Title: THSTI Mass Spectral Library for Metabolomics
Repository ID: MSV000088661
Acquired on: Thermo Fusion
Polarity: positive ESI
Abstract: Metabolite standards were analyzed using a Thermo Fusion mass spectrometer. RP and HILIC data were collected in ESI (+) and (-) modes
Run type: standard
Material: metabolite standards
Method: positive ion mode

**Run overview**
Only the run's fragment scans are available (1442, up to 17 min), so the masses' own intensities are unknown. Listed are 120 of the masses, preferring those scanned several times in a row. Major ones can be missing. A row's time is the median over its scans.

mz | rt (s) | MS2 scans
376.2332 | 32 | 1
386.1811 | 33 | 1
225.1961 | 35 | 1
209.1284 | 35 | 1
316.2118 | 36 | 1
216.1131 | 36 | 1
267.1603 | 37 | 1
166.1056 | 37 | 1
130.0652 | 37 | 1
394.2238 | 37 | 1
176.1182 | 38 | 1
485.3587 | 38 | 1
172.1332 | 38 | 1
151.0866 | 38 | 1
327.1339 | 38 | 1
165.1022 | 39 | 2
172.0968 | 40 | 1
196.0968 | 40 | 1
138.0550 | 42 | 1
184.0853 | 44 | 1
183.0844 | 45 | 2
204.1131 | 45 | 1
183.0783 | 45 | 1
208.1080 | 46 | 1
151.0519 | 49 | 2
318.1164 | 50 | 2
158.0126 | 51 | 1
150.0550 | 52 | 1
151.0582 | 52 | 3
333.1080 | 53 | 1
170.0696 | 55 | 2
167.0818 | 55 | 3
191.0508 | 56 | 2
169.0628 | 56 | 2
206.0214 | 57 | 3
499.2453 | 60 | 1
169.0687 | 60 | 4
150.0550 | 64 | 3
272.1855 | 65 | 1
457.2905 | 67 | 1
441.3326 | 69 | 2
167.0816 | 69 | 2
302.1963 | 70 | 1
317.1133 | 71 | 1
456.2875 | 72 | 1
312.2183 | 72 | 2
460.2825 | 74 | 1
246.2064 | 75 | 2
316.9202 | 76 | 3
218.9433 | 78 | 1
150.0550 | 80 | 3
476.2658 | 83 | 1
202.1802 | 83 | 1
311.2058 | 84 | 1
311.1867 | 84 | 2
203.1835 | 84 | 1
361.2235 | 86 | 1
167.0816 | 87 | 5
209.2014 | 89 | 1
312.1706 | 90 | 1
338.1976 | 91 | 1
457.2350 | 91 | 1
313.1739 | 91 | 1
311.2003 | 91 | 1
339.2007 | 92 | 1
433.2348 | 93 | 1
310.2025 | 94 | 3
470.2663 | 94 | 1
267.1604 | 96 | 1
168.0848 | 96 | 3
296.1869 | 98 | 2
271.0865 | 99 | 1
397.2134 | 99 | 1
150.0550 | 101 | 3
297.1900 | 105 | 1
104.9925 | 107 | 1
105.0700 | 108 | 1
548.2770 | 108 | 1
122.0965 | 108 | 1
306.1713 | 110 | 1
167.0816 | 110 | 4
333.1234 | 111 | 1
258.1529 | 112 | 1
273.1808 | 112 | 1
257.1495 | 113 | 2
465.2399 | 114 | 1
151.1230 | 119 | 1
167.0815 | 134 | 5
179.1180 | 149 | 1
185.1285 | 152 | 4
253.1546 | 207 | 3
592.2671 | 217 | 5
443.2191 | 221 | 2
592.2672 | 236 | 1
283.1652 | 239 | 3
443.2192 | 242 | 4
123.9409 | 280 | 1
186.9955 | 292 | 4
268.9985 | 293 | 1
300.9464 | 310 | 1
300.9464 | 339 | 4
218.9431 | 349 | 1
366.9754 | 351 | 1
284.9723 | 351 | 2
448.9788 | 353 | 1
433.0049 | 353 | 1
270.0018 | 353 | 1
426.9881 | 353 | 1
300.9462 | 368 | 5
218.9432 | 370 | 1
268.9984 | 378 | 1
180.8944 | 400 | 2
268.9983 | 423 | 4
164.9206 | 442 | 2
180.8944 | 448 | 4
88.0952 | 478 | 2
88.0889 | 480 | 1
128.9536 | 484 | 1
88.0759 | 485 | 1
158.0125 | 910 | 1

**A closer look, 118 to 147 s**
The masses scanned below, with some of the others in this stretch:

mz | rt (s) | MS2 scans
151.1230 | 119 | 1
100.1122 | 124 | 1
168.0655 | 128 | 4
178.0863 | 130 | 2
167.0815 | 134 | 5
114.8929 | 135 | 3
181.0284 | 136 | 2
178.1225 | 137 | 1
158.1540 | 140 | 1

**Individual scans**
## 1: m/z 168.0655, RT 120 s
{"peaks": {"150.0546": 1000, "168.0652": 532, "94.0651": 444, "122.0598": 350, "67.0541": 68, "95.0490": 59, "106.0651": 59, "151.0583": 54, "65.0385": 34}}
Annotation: C8H10NO3+; most likely C8H9NO3 as [M+H]+. No structure assigned. Estimated probability 1.00. Class: Pyridines and derivatives.
Peaks: m/z 168.0652 C8H10NO3+ precursor; m/z 150.0546 C8H8NO2+ (loss of H2O); m/z 122.0598 C7H8NO+ (loss of CH2O2); m/z 106.0651 C7H8N+ (loss of CH2O3); m/z 95.0490 C6H7O+ (loss of C2H3NO2); m/z 94.0651 C6H8N+ (loss of C2H2O3); m/z 67.0541 C5H7+
Candidates for C8H9NO3 [M+H]+, with the chance of each: Pyridoxal, Cc1ncc(CO)c(C=O)c1O: 0.15; not listed: 0.85

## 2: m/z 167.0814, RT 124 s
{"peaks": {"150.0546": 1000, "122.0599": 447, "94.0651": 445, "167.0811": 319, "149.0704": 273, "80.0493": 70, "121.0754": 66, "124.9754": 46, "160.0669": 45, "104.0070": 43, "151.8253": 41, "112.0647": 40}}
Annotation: C8H11N2O2+; most likely C8H10N2O2 as [M+H]+. No structure assigned. Estimated probability 0.75.
Peaks: m/z 167.0811 C8H11N2O2+ precursor; m/z 150.0546 C8H8NO2+ (loss of NH3); m/z 149.0704 C8H9N2O+ (loss of H2O); m/z 122.0599 C7H8NO+ (loss of CH3NO); m/z 121.0754 C7H9N2+ (loss of CH2O2); m/z 94.0651 C6H8N+ (loss of C2H3NO2); m/z 80.0493 C5H6N+ (loss of C3H5NO2)
Candidates for C8H10N2O2 [M+H]+, with the chance of each: 5-(hydroxymethyl)-4-methanimidoyl-2-methylpyridin-3-ol, Cc1ncc(CO)c(C=N)c1O: 0.12; Cc1ncc(CN)c(C=O)c1O (in silico): 0.03; not listed: 0.85

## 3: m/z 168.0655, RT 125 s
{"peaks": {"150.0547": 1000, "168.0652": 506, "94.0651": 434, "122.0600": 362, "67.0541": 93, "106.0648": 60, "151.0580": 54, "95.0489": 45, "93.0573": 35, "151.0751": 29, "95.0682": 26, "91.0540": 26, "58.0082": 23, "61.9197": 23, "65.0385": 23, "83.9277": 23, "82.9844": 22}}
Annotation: C8H10NO3+; most likely C8H9NO3 as [M+H]+. No structure assigned. Estimated probability 0.98. Class: Pyridines and derivatives.
Peaks: m/z 168.0652 C8H10NO3+ precursor; m/z 150.0547 C8H8NO2+ (loss of H2O); m/z 122.0600 C7H8NO+ (loss of CH2O2); m/z 106.0648 C7H8N+ (loss of CH2O3); m/z 95.0489 C6H7O+ (loss of C2H3NO2); m/z 94.0651 C6H8N+ (loss of C2H2O3); m/z 67.0541 C5H7+
Candidates for C8H9NO3 [M+H]+, with the chance of each: Pyridoxal, Cc1ncc(CO)c(C=O)c1O: 0.15; not listed: 0.85

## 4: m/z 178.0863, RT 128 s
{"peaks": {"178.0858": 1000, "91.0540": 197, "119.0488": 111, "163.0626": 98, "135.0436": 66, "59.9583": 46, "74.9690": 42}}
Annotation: The ion is C10H12NO2+. Estimated probability 0.99.
Peaks: m/z 178.0858 C10H12NO2+ precursor; m/z 163.0626 C9H9NO2+•; m/z 135.0436 C8H7O2+ (loss of C2H5N); m/z 119.0488 C8H7O+ (loss of C2H5NO); m/z 91.0540 C7H7+ (loss of C3H5NO2)

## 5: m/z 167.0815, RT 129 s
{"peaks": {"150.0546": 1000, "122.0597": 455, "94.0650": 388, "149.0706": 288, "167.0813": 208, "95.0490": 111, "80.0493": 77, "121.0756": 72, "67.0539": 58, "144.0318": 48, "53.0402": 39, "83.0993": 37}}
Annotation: C8H11N2O2+; most likely C8H10N2O2 as [M+H]+. No structure assigned. Estimated probability 0.76.
Peaks: m/z 167.0813 C8H11N2O2+ precursor; m/z 150.0546 C8H8NO2+ (loss of NH3); m/z 149.0706 C8H9N2O+ (loss of H2O); m/z 122.0597 C7H8NO+ (loss of CH3NO); m/z 121.0756 C7H9N2+ (loss of CH2O2); m/z 95.0490 C6H7O+ (loss of C2H4N2O); m/z 94.0650 C6H8N+ (loss of C2H3NO2); m/z 80.0493 C5H6N+ (loss of C3H5NO2); m/z 67.0539 C5H7+
Candidates for C8H10N2O2 [M+H]+, with the chance of each: 5-(hydroxymethyl)-4-methanimidoyl-2-methylpyridin-3-ol, Cc1ncc(CO)c(C=N)c1O: 0.12; Cc1ncc(CN)c(C=O)c1O (in silico): 0.03; not listed: 0.85

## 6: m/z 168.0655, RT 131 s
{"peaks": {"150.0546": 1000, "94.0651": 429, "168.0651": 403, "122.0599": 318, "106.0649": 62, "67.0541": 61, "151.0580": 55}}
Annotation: C8H10NO3+; most likely C8H9NO3 as [M+H]+. No structure assigned. Estimated probability 1.00. Class: Pyridines and derivatives.
Peaks: m/z 168.0651 C8H10NO3+ precursor; m/z 150.0546 C8H8NO2+ (loss of H2O); m/z 122.0599 C7H8NO+ (loss of CH2O2); m/z 106.0649 C7H8N+ (loss of CH2O3); m/z 94.0651 C6H8N+ (loss of C2H2O3); m/z 67.0541 C5H7+
Candidates for C8H9NO3 [M+H]+, with the chance of each: Pyridoxal, Cc1ncc(CO)c(C=O)c1O: 0.15; not listed: 0.85

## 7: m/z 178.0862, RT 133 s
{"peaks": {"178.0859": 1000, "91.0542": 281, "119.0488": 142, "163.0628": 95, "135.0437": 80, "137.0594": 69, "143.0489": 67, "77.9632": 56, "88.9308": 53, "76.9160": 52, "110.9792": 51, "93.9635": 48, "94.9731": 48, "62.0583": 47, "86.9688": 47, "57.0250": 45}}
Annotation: C10H12NO2+; most likely C10H11NO2 as [M+H]+. No structure assigned. Estimated probability 0.81.
Peaks: m/z 178.0859 C10H12NO2+ precursor; m/z 163.0628 C9H9NO2+•; m/z 143.0489 C10H7O+ (loss of H2O + NH3); m/z 137.0594 C8H9O2+ (loss of C2H3N); m/z 135.0437 C8H7O2+ (loss of C2H5N); m/z 119.0488 C8H7O+ (loss of C2H5NO); m/z 91.0542 C7H7+ (loss of C3H5NO2)
Candidates for C10H13NO3 [M+H-H2O]+, with the chance of each: N-Acetyldopamine, CC(=O)NCCc1ccc(O)c(O)c1: 0.17; not listed: 0.83

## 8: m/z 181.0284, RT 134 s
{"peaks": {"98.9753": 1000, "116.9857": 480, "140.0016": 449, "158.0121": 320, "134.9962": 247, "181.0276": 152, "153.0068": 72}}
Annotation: Probably not a sample metabolite as such: calcium adduct ion, CaC6H9N2O2+. Estimated probability 0.89.

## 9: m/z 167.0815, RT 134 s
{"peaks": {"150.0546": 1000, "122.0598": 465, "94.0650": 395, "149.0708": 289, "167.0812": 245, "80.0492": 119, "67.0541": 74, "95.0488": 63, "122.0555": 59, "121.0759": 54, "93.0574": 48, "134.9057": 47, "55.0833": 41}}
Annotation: C8H11N2O2+; most likely C8H10N2O2 as [M+H]+. No structure assigned. Estimated probability 0.74.
Peaks: m/z 167.0812 C8H11N2O2+ precursor; m/z 150.0546 C8H8NO2+ (loss of NH3); m/z 149.0708 C8H9N2O+ (loss of H2O); m/z 122.0598 C7H8NO+ (loss of CH3NO); m/z 121.0759 C7H9N2+ (loss of CH2O2); m/z 95.0488 C6H7O+ (loss of C2H4N2O); m/z 94.0650 C6H8N+ (loss of C2H3NO2); m/z 80.0492 C5H6N+ (loss of C3H5NO2); m/z 67.0541 C5H7+
Candidates for C8H10N2O2 [M+H]+, with the chance of each: 5-(hydroxymethyl)-4-methanimidoyl-2-methylpyridin-3-ol, Cc1ncc(CO)c(C=N)c1O: 0.12; Cc1ncc(CN)c(C=O)c1O (in silico): 0.03; not listed: 0.85

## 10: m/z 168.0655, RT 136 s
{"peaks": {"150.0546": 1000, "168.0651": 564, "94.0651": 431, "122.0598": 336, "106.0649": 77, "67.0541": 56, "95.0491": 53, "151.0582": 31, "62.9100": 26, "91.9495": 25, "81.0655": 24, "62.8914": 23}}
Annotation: C8H10NO3+; most likely C8H9NO3 as [M+H]+. No structure assigned. Estimated probability 0.99. Class: Pyridines and derivatives.
Peaks: m/z 168.0651 C8H10NO3+ precursor; m/z 150.0546 C8H8NO2+ (loss of H2O); m/z 122.0598 C7H8NO+ (loss of CH2O2); m/z 106.0649 C7H8N+ (loss of CH2O3); m/z 95.0491 C6H7O+ (loss of C2H3NO2); m/z 94.0651 C6H8N+ (loss of C2H2O3); m/z 67.0541 C5H7+
Candidates for C8H9NO3 [M+H]+, with the chance of each: Pyridoxal, Cc1ncc(CO)c(C=O)c1O: 0.15; not listed: 0.85

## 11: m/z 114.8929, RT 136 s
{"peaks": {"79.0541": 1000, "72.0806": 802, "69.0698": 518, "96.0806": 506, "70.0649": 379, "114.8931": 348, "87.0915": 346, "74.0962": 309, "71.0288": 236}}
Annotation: Not annotated.

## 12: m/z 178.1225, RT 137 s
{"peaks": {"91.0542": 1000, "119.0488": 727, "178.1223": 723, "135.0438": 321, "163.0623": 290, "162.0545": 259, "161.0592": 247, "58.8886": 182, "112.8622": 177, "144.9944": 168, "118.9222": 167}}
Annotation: The ion is C11H16NO+.

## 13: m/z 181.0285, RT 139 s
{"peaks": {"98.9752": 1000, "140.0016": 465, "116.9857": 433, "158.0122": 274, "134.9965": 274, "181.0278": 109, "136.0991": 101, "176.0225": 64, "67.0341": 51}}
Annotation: Probably not a sample metabolite as such: calcium adduct ion, CaC6H9N2O2+. Estimated probability 0.89.

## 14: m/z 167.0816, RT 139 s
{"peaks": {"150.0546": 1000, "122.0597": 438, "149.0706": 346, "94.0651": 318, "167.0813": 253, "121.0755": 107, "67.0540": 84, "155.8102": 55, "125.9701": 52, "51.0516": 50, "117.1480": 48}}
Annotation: C8H11N2O2+; most likely C8H10N2O2 as [M+H]+. No structure assigned. Estimated probability 0.75.
Peaks: m/z 167.0813 C8H11N2O2+ precursor; m/z 150.0546 C8H8NO2+ (loss of NH3); m/z 149.0706 C8H9N2O+ (loss of H2O); m/z 122.0597 C7H8NO+ (loss of CH3NO); m/z 121.0755 C7H9N2+ (loss of CH2O2); m/z 94.0651 C6H8N+ (loss of C2H3NO2); m/z 67.0540 C5H7+
Candidates for C8H10N2O2 [M+H]+, with the chance of each: 5-(hydroxymethyl)-4-methanimidoyl-2-methylpyridin-3-ol, Cc1ncc(CO)c(C=N)c1O: 0.12; Cc1ncc(CN)c(C=O)c1O (in silico): 0.03; not listed: 0.85

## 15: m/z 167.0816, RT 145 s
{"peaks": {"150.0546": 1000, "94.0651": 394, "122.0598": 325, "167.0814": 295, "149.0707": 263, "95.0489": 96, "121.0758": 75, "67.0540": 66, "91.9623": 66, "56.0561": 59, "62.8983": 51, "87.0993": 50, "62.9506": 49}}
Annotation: C8H11N2O2+; most likely C8H10N2O2 as [M+H]+. No structure assigned. Estimated probability 0.75.
Peaks: m/z 167.0814 C8H11N2O2+ precursor; m/z 150.0546 C8H8NO2+ (loss of NH3); m/z 149.0707 C8H9N2O+ (loss of H2O); m/z 122.0598 C7H8NO+ (loss of CH3NO); m/z 121.0758 C7H9N2+ (loss of CH2O2); m/z 95.0489 C6H7O+ (loss of C2H4N2O); m/z 94.0651 C6H8N+ (loss of C2H3NO2); m/z 67.0540 C5H7+
Candidates for C8H10N2O2 [M+H]+, with the chance of each: 5-(hydroxymethyl)-4-methanimidoyl-2-methylpyridin-3-ol, Cc1ncc(CO)c(C=N)c1O: 0.12; Cc1ncc(CN)c(C=O)c1O (in silico): 0.03; not listed: 0.85

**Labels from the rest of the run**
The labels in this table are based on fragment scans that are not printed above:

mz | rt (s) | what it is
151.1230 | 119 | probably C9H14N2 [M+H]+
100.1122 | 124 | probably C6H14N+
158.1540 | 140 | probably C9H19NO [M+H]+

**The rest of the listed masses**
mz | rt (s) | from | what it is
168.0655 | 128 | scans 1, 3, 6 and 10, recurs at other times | probably C8H9NO3 [M+H]+ (perhaps background, or a peak's tail)
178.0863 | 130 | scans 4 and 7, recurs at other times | probably C10H11NO2 [M+H]+ (perhaps background, or a peak's tail)
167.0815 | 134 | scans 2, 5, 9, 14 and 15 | probably C8H10N2O2 [M+H]+
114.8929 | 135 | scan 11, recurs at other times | unknown (perhaps background, or a peak's tail)
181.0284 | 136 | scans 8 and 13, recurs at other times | probably a calcium adduct ion (perhaps background, or a peak's tail)
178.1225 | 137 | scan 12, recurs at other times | probably C11H16NO+ (perhaps background, or a peak's tail)